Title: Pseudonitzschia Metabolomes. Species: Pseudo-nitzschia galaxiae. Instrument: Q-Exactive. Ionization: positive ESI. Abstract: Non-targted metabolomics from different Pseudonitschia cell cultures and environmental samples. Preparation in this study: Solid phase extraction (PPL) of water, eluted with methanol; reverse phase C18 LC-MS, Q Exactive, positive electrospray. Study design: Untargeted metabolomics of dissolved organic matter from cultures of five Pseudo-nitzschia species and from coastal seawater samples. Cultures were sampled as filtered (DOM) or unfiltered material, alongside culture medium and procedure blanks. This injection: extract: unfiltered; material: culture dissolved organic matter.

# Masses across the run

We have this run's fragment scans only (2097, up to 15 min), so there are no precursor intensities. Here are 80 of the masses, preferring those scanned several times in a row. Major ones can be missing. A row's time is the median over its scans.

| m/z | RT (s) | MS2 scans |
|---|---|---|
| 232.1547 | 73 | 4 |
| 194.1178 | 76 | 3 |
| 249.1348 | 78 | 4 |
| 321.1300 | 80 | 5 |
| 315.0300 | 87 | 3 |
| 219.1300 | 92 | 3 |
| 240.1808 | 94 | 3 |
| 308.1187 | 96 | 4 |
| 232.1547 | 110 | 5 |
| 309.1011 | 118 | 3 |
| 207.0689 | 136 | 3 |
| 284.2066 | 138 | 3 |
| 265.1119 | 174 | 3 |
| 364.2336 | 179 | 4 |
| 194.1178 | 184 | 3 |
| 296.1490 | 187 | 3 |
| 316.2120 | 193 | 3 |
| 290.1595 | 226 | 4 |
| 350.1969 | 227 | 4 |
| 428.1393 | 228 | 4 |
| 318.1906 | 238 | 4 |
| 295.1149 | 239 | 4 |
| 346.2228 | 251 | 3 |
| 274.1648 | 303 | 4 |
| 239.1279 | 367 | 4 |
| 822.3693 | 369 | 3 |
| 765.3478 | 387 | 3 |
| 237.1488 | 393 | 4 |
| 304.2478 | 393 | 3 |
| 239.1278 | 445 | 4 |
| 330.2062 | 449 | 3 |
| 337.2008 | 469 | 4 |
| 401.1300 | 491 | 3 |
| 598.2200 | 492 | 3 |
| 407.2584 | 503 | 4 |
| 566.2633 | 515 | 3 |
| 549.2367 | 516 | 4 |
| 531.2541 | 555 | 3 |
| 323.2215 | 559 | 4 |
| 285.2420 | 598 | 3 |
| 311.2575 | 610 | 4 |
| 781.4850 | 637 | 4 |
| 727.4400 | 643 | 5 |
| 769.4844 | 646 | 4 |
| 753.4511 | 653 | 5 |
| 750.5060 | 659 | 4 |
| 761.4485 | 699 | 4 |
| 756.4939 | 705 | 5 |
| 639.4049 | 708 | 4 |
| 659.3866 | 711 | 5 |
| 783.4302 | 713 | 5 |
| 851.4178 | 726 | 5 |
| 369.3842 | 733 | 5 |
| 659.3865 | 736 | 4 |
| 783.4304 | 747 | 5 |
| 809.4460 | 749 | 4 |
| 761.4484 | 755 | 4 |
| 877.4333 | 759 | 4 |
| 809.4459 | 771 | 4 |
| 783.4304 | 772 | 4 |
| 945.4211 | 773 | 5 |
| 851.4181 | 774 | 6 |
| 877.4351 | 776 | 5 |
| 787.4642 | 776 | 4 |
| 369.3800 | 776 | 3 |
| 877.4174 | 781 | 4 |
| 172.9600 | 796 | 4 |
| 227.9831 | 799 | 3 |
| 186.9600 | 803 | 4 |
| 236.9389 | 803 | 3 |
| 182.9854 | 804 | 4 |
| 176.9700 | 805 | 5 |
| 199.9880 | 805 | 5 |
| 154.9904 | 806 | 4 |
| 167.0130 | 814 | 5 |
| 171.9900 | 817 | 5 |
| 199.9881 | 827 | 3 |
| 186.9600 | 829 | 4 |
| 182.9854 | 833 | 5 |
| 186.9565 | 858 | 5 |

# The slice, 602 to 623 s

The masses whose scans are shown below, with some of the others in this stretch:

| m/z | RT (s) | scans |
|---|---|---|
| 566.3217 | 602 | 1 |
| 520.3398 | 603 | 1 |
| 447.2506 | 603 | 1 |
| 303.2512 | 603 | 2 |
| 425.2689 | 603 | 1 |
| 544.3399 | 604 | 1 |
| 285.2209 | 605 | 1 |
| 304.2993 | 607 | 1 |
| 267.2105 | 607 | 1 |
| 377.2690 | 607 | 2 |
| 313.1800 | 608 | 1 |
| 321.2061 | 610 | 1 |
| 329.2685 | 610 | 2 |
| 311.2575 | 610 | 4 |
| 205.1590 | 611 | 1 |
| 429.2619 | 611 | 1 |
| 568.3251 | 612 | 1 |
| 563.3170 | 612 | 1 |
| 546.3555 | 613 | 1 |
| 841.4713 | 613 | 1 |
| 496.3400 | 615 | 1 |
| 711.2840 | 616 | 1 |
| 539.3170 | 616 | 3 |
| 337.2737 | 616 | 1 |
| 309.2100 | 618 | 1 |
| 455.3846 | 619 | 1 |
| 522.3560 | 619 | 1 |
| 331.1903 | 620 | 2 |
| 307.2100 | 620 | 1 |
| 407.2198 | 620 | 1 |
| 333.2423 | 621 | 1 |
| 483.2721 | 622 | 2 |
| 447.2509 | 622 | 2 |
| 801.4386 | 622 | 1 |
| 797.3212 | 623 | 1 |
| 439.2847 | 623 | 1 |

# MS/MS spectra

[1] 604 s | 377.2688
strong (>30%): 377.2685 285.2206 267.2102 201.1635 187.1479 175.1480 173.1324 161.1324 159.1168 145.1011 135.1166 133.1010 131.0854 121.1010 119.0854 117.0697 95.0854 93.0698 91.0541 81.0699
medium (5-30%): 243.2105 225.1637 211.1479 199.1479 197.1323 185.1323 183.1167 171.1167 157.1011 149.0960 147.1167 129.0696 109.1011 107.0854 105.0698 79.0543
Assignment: The ion is C23H37O4+. (p = 1.00).
Peak formulas, by exact mass: 79.0543: C6H7+ | 81.0699: C6H9+ | 91.0541: C7H7+ | 93.0698: C7H9+ | 95.0854: C7H11+ | 105.0698: C8H9+ | 107.0854: C8H11+ | 109.1011: C8H13+ | 117.0697: C9H9+ | 119.0854: C9H11+ | 121.1010: C9H13+ | 129.0696: C10H9+ | 131.0854: C10H11+ | 133.1010: C10H13+ | 135.1166: C10H15+ | 145.1011: C11H13+ | 147.1167: C11H15+ | 149.0960: C10H13O+ | 157.1011: C12H13+ | 159.1168: C12H15+ | 161.1324: C12H17+ | 171.1167: C13H15+ | 173.1324: C13H17+ | 175.1480: C13H19+ | 183.1167: C14H15+ | 185.1323: C14H17+ (C9H20O4 lost) | 187.1479: C14H19+ (C9H18O4 lost) | 197.1323: C15H17+ | 199.1479: C15H19+ (C8H18O4 lost) | 201.1635: C15H21+ (C8H16O4 lost) | 243.2105: C18H27+ (C5H10O4 lost) | 267.2102: C20H27+ | 285.2206: C20H29O+ (C3H8O3 lost) | 377.2685: precursor

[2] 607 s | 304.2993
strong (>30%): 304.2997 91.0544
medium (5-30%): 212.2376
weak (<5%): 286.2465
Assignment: Benzododecinium, CCCCCCCCCCCC[N+](C)(C)Cc1ccccc1 or a close isomer (C21H38N, [M]+). (p = 0.97).
Peak formulas, by exact mass: 91.0544: C7H7+ | 212.2376: C14H30N+ (C7H8 lost) | 304.2997: precursor

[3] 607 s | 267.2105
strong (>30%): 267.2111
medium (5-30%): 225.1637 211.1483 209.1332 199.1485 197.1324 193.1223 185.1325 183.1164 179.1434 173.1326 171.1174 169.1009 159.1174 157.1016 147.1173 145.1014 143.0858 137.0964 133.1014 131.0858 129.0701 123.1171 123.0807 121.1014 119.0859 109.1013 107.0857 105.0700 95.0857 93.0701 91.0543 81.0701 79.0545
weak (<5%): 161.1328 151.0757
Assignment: The ion is C20H27+. (p = 1.00).
Peak formulas, by exact mass: 79.0545: C6H7+ (C14H20 lost) | 81.0701: C6H9+ (C14H18 lost) | 91.0543: C7H7+ (C13H20 lost) | 93.0701: C7H9+ (C13H18 lost) | 95.0857: C7H11+ (C13H16 lost) | 105.0700: C8H9+ (C12H18 lost) | 107.0857: C8H11+ (C12H16 lost) | 109.1013: C8H13+ (C12H14 lost) | 119.0859: C9H11+ (C11H16 lost) | 121.1014: C9H13+ (C11H14 lost) | 123.1171: C9H15+ (C11H12 lost) | 129.0701: C10H9+ (C10H18 lost) | 131.0858: C10H11+ (C10H16 lost) | 133.1014: C10H13+ (C10H14 lost) | 143.0858: C11H11+ (C9H16 lost) | 145.1014: C11H13+ (C9H14 lost) | 147.1173: C11H15+ (C9H12 lost) | 157.1016: C12H13+ (C8H14 lost) | 159.1174: C12H15+ (C8H12 lost) | 161.1328: C12H17+ (C8H10 lost) | 169.1009: C13H13+ (C7H14 lost) | 171.1174: C13H15+ (C7H12 lost) | 173.1326: C13H17+ (C7H10 lost) | 183.1164: C14H15+ (C6H12 lost) | 185.1325: C14H17+ (C6H10 lost) | 197.1324: C15H17+ (C5H10 lost) | 199.1485: C15H19+ (C5H8 lost) | 209.1332: C16H17+ (C4H10 lost) | 211.1483: C16H19+ (C4H8 lost) | 225.1637: C17H21+ (C3H6 lost) | 267.2111: precursor

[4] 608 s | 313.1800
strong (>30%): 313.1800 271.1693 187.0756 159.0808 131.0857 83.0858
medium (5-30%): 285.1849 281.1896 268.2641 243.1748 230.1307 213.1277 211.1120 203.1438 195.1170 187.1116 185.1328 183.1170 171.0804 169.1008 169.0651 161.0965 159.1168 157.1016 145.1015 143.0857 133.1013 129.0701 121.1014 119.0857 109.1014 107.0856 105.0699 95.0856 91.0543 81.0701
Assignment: The ion is C20H25O3+. (p = 0.94).
Peak formulas, by exact mass: 81.0701: C6H9+ | 83.0858: C6H11+ | 91.0543: C7H7+ | 95.0856: C7H11+ | 105.0699: C8H9+ | 107.0856: C8H11+ | 109.1014: C8H13+ | 119.0857: C9H11+ (C11H14O3 lost) | 121.1014: C9H13+ (C11H12O3 lost) | 129.0701: C10H9+ (C10H16O3 lost) | 131.0857: C10H11+ (C10H14O3 lost) | 133.1013: C10H13+ (C10H12O3 lost) | 143.0857: C11H11+ (C9H14O3 lost) | 145.1015: C11H13+ (C9H12O3 lost) | 157.1016: C12H13+ (C8H12O3 lost) | 159.0808: C11H11O+ (C9H14O2 lost) | 159.1168: C12H15+ (C8H10O3 lost) | 161.0965: C11H13O+ (C9H12O2 lost) | 169.0651: C12H9O+ (C8H16O2 lost) | 169.1008: C13H13+ (C7H12O3 lost) | 171.0804: C12H11O+ (C8H14O2 lost) | 183.1170: C14H15+ (C6H10O3 lost) | 185.1328: C14H17+ (C6H8O3 lost) | 187.0756: C12H11O2+ (C8H14O lost) | 187.1116: C13H15O+ (C7H10O2 lost) | 195.1170: C15H15+ (C5H10O3 lost) | 203.1438: C14H19O+ (C6H6O2 lost) | 211.1120: C15H15O+ (C5H10O2 lost) | 213.1277: C15H17O+ (C5H8O2 lost) | 230.1307: C15H18O2+• | 243.1748: C17H23O+ (C3H2O2 lost) | 271.1693: C18H23O2+ (C2H2O lost) | 285.1849: C19H25O2+ (CO lost) | 313.1800: precursor

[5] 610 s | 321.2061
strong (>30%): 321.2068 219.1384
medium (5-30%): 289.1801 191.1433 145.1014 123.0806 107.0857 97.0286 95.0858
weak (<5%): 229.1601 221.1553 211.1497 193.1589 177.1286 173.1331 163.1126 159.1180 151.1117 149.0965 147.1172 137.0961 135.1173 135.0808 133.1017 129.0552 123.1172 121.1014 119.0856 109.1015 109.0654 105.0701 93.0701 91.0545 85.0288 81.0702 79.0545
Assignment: Likely formula C19H28O4 ([M+H]+, ion C19H29O4+). (p = 0.72).
Peak formulas, by exact mass: 81.0702: C6H9+ | 85.0288: C4H5O2+ | 93.0701: C7H9+ | 95.0858: C7H11+ | 97.0286: C5H5O2+ | 105.0701: C8H9+ | 107.0857: C8H11+ | 109.1015: C8H13+ | 119.0856: C9H11+ | 121.1014: C9H13+ | 123.0806: C8H11O+ (C11H18O3 lost) | 123.1172: C9H15+ (C10H14O4 lost) | 129.0552: C6H9O3+ (C13H20O lost) | 133.1017: C10H13+ (C9H16O4 lost) | 135.0808: C9H11O+ (C10H18O3 lost) | 135.1173: C10H15+ (C9H14O4 lost) | 145.1014: C11H13+ (C8H16O4 lost) | 149.0965: C10H13O+ (C9H16O3 lost) | 151.1117: C10H15O+ (C9H14O3 lost) | 163.1126: C11H15O+ (C8H14O3 lost) | 177.1286: C12H17O+ (C7H12O3 lost) | 191.1433: C13H19O+ (C6H10O3 lost) | 193.1589: C13H21O+ (C6H8O3 lost) | 219.1384: C14H19O2+ (C5H10O2 lost) | 289.1801: C18H25O3+ (CH4O lost) | 321.2068: precursor

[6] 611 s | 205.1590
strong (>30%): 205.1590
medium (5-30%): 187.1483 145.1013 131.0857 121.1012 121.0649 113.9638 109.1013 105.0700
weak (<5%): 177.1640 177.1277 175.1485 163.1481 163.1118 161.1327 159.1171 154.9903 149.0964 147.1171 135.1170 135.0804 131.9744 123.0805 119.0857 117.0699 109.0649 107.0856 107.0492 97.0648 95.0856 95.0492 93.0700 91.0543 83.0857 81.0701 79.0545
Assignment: The ion is C14H21O+. (p = 1.00).
Peak formulas, by exact mass: 79.0545: C6H7+ (C8H14O lost) | 81.0701: C6H9+ (C8H12O lost) | 83.0857: C6H11+ (C8H10O lost) | 91.0543: C7H7+ (C7H14O lost) | 93.0700: C7H9+ (C7H12O lost) | 95.0492: C6H7O+ (C8H14 lost) | 95.0856: C7H11+ (C7H10O lost) | 97.0648: C6H9O+ (C8H12 lost) | 105.0700: C8H9+ (C6H12O lost) | 107.0492: C7H7O+ (C7H14 lost) | 107.0856: C8H11+ (C6H10O lost) | 109.0649: C7H9O+ (C7H12 lost) | 109.1013: C8H13+ (C6H8O lost) | 117.0699: C9H9+ (C5H12O lost) | 119.0857: C9H11+ (C5H10O lost) | 121.0649: C8H9O+ (C6H12 lost) | 121.1012: C9H13+ (C5H8O lost) | 131.0857: C10H11+ (C4H10O lost) | 135.0804: C9H11O+ (C5H10 lost) | 135.1170: C10H15+ (C4H6O lost) | 145.1013: C11H13+ (C3H8O lost) | 147.1171: C11H15+ (C3H6O lost) | 149.0964: C10H13O+ (C4H8 lost) | 159.1171: C12H15+ (C2H6O lost) | 161.1327: C12H17+ (C2H4O lost) | 163.1118: C11H15O+ (C3H6 lost) | 163.1481: C12H19+ (C2H2O lost) | 175.1485: C13H19+ (CH2O lost) | 177.1277: C12H17O+ (C2H4 lost) | 177.1640: C13H21+ (CO lost) | 187.1483: C14H19+ (H2O lost) | 205.1590: precursor

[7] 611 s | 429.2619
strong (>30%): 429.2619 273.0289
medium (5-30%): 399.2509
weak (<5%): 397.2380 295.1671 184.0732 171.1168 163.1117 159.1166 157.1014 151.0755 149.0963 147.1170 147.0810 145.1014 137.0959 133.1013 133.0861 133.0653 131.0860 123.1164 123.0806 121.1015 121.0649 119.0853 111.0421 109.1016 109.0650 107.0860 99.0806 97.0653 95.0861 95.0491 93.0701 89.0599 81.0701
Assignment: Tentative composition C24H38NaO5+. Another ion of the same compound would help confirm this.

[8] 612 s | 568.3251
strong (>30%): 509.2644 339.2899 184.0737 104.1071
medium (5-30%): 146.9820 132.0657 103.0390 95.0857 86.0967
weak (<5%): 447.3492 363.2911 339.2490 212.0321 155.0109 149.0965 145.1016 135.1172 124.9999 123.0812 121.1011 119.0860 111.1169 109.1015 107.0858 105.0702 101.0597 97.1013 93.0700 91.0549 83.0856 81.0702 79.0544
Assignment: Tentatively the lipid PC 18:1;O2 (C26H50NO10P, [M+H]+). (p = 0.76).
Peak formulas, by exact mass: 81.0702: C6H9+ | 86.0967: C5H12N+ | 95.0857: C7H11+ | 103.0390: C4H7O3+ | 104.1071: C5H14NO+ | 132.0657: C5H10NO3+ | 184.0737: C5H15NO4P+ | 339.2899: C21H39O3+

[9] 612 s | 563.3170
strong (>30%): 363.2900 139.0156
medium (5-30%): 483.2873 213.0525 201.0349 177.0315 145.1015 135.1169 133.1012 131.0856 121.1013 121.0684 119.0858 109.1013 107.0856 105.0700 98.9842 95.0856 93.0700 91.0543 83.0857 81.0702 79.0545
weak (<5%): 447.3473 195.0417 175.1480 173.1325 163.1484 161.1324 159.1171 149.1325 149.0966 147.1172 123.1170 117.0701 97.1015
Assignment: Fragments with one fitting formula: 145.1015 C11H13+, 135.1169 C10H15+, 133.1012 C10H13+, 131.0856 C10H11+, 121.1013 C9H13+, 119.0858 C9H11+, 109.1013 C8H13+, 107.0856 C8H11+, 105.0700 C8H9+, 95.0856 C7H11+, 93.0700 C7H9+, 91.0543 C7H7+, 83.0857 C6H11+, 81.0702 C6H9+, 79.0545 C6H7+.

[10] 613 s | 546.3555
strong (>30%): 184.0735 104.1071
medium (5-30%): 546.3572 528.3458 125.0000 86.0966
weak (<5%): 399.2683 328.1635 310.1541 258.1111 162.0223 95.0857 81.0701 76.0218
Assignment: Level 3: LPC 20:3 | C28H52NO7P | [M+H]+.
Peak formulas, by exact mass: 86.0966: C5H12N+ | 104.1071: C5H14NO+ | 125.0000: C2H6O4P+ | 184.0735: C5H15NO4P+ | 528.3458: C28H51NO6P+ (H2O lost) | 546.3572: precursor

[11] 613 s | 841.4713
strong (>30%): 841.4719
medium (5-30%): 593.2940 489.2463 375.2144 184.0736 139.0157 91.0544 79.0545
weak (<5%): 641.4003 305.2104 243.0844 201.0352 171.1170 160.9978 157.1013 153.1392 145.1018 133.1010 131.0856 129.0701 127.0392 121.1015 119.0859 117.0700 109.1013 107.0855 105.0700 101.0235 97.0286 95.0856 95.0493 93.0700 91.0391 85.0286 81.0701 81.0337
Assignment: Fragments with one fitting formula: 153.1392 C9H17N2+, 145.1018 C11H13+, 133.1010 C10H13+, 131.0856 C10H11+, 129.0701 C10H9+, 127.0392 C6H7O3+, 121.1015 C9H13+, 119.0859 C9H11+, 117.0700 C9H9+, 107.0855 C8H11+, 105.0700 C8H9+, 101.0235 C4H5O3+, 97.0286 C5H5O2+, 95.0856 C7H11+, 95.0493 C6H7O+, 93.0700 C7H9+, 91.0544 C7H7+, 91.0391 C3H7O3+, 85.0286 C4H5O2+, 81.0701 C6H9+, 81.0337 C5H5O+, 79.0545 C6H7+.

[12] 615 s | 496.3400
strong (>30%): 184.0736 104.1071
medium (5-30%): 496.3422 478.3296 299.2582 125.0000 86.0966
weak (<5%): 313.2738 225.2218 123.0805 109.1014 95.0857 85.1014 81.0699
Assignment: LPC 16:0, C24H50NO7P, [M+H]+; lysophosphatidylcholine by its class-specific fragments.
Peak formulas, by exact mass: 86.0966: C5H12N+ | 95.0857: C7H11+ | 104.1071: C5H14NO+ | 125.0000: C2H6O4P+ | 184.0736: C5H15NO4P+ | 225.2218: C15H29O+ | 299.2582: C18H35O3+ (C6H16NO4P lost) | 478.3296: C24H49NO6P+ (H2O lost) | 496.3422: precursor

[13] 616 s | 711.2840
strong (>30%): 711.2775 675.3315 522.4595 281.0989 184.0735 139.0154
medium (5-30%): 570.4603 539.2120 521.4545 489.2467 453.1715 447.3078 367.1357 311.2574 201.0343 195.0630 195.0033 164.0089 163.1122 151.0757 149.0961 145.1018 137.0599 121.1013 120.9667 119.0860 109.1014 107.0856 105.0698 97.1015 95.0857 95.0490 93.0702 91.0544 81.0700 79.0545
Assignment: Fragments with one fitting formula: 163.1122 C11H15O+, 151.0757 C9H11O2+, 149.0961 C10H13O+, 145.1018 C11H13+, 137.0599 C8H9O2+, 121.1013 C9H13+, 119.0860 C9H11+, 109.1014 C8H13+, 107.0856 C8H11+, 105.0698 C8H9+, 97.1015 C7H13+, 95.0857 C7H11+, 95.0490 C6H7O+, 93.0702 C7H9+, 91.0544 C7H7+, 81.0700 C6H9+, 79.0545 C6H7+.

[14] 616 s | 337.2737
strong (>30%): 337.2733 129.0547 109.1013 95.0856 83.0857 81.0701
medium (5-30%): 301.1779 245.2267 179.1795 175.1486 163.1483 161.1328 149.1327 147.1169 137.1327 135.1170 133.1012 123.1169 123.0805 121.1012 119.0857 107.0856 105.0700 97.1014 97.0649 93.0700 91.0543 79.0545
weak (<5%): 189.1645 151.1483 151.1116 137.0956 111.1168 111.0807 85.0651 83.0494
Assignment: The ion is C21H37O3+. (p = 1.00).
Peak formulas, by exact mass: 79.0545: C6H7+ | 81.0701: C6H9+ | 83.0494: C5H7O+ | 83.0857: C6H11+ | 85.0651: C5H9O+ | 91.0543: C7H7+ | 93.0700: C7H9+ | 95.0856: C7H11+ | 97.0649: C6H9O+ | 97.1014: C7H13+ | 105.0700: C8H9+ | 107.0856: C8H11+ | 109.1013: C8H13+ | 111.0807: C7H11O+ | 111.1168: C8H15+ | 119.0857: C9H11+ | 121.1012: C9H13+ | 123.0805: C8H11O+ | 123.1169: C9H15+ | 129.0547: C6H9O3+ | 133.1012: C10H13+ | 135.1170: C10H15+ | 137.0956: C9H13O+ | 137.1327: C10H17+ | 147.1169: C11H15+ (C10H22O3 lost) | 149.1327: C11H17+ (C10H20O3 lost) | 151.1483: C11H19+ (C10H18O3 lost) | 161.1328: C12H17+ (C9H20O3 lost) | 163.1483: C12H19+ (C9H18O3 lost) | 175.1486: C13H19+ (C8H18O3 lost) | 179.1795: C13H23+ (C8H14O3 lost) | 189.1645: C14H21+ (C7H16O3 lost) | 245.2267: C18H29+ (C3H8O3 lost) | 337.2733: precursor

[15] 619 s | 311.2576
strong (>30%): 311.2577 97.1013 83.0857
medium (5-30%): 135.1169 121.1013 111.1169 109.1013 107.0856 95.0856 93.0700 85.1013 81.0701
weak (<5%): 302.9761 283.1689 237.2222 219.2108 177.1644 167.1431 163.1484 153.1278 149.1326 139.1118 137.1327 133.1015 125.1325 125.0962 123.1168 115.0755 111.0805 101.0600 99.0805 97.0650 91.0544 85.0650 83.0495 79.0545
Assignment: The ion is C19H35O3+. (p = 1.00). Likely class: Glycerolipids.
Peak formulas, by exact mass: 79.0545: C6H7+ | 81.0701: C6H9+ | 83.0857: C6H11+ | 85.1013: C6H13+ | 93.0700: C7H9+ | 95.0856: C7H11+ | 97.0650: C6H9O+ | 97.1013: C7H13+ | 107.0856: C8H11+ | 109.1013: C8H13+ | 111.0805: C7H11O+ | 111.1169: C8H15+ | 121.1013: C9H13+ (C10H22O3 lost) | 123.1168: C9H15+ (C10H20O3 lost) | 125.0962: C8H13O+ (C11H22O2 lost) | 125.1325: C9H17+ (C10H18O3 lost) | 135.1169: C10H15+ (C9H20O3 lost) | 139.1118: C9H15O+ (C10H20O2 lost) | 149.1326: C11H17+ (C8H18O3 lost) | 163.1484: C12H19+ (C7H16O3 lost) | 219.2108: C16H27+ (C3H8O3 lost) | 311.2577: precursor

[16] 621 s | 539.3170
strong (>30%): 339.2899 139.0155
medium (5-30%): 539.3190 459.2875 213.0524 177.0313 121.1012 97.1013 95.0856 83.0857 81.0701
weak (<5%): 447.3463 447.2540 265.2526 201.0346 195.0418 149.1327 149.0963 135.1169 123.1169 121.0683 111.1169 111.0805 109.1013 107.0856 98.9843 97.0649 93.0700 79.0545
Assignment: Tentative composition C26H52O7PS+. (p = 0.61).
Peak formulas, by exact mass: 81.0701: C6H9+ | 83.0857: C6H11+ | 95.0856: C7H11+ | 97.1013: C7H13+ | 109.1013: C8H13+ | 121.1012: C9H13+ | 135.1169: C10H15+ | 139.0155: C3H8O4P+ | 177.0313: C6H10O4P+ | 213.0524: C6H14O6P+ | 339.2899: C21H39O3+ | 459.2875: C24H44O6P+ | 539.3190: precursor

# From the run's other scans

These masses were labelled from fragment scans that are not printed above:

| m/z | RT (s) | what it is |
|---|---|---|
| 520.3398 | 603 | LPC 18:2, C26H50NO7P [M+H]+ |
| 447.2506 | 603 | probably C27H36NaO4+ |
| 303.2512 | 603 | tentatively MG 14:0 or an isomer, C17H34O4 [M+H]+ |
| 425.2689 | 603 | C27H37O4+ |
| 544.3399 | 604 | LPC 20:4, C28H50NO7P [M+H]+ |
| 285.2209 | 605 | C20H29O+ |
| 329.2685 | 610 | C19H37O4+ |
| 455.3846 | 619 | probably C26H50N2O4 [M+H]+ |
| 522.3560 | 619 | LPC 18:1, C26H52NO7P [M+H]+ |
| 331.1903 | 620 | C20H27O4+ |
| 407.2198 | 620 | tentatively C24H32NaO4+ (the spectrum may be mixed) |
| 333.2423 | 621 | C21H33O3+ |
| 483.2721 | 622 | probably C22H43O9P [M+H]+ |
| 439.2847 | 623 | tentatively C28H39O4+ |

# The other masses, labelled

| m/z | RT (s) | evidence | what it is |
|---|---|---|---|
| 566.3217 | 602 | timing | probably [M+Na]+ of the molecule that gives 544.3399 (LPC 20:4) |
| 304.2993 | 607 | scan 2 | Benzododecinium or an isomer, C21H38N [M]+, usually a lab contaminant |
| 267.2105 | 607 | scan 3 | C20H27+ |
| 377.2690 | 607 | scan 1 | C23H37O4+ |
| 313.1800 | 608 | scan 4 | C20H25O3+ |
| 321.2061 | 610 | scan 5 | probably C19H28O4 [M+H]+ |
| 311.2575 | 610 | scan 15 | C19H35O3+ |
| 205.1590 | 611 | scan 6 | C14H21O+ |
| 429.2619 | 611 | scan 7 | tentatively C24H38NaO5+ |
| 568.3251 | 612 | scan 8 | tentatively PC 18:1;O2, C26H50NO10P [M+H]+ |
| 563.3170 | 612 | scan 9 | unknown |
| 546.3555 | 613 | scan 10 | LPC 20:3, C28H52NO7P [M+H]+ |
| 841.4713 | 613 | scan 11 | unknown |
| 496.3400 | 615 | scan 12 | LPC 16:0, C24H50NO7P [M+H]+ |
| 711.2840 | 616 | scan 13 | unknown |
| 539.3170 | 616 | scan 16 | tentatively C26H52O7PS+ |
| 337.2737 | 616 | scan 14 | C21H37O3+ |
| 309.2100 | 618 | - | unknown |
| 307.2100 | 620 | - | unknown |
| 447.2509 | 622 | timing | probably [M+H-2H2O]+ of the molecule that gives 483.2721 (C22H43O9P) |
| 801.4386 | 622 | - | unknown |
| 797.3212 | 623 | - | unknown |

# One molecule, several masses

- At 604 s, 2 masses probably come from one molecule, LPC 20:4 (C28H50NO7P): 544.3399 [M+H]+ and 566.3217 [M+Na]+.
- At 622 s, 2 masses probably come from one molecule, C22H43O9P: 483.2721 [M+H]+ and 447.2509 [M+H-2H2O]+.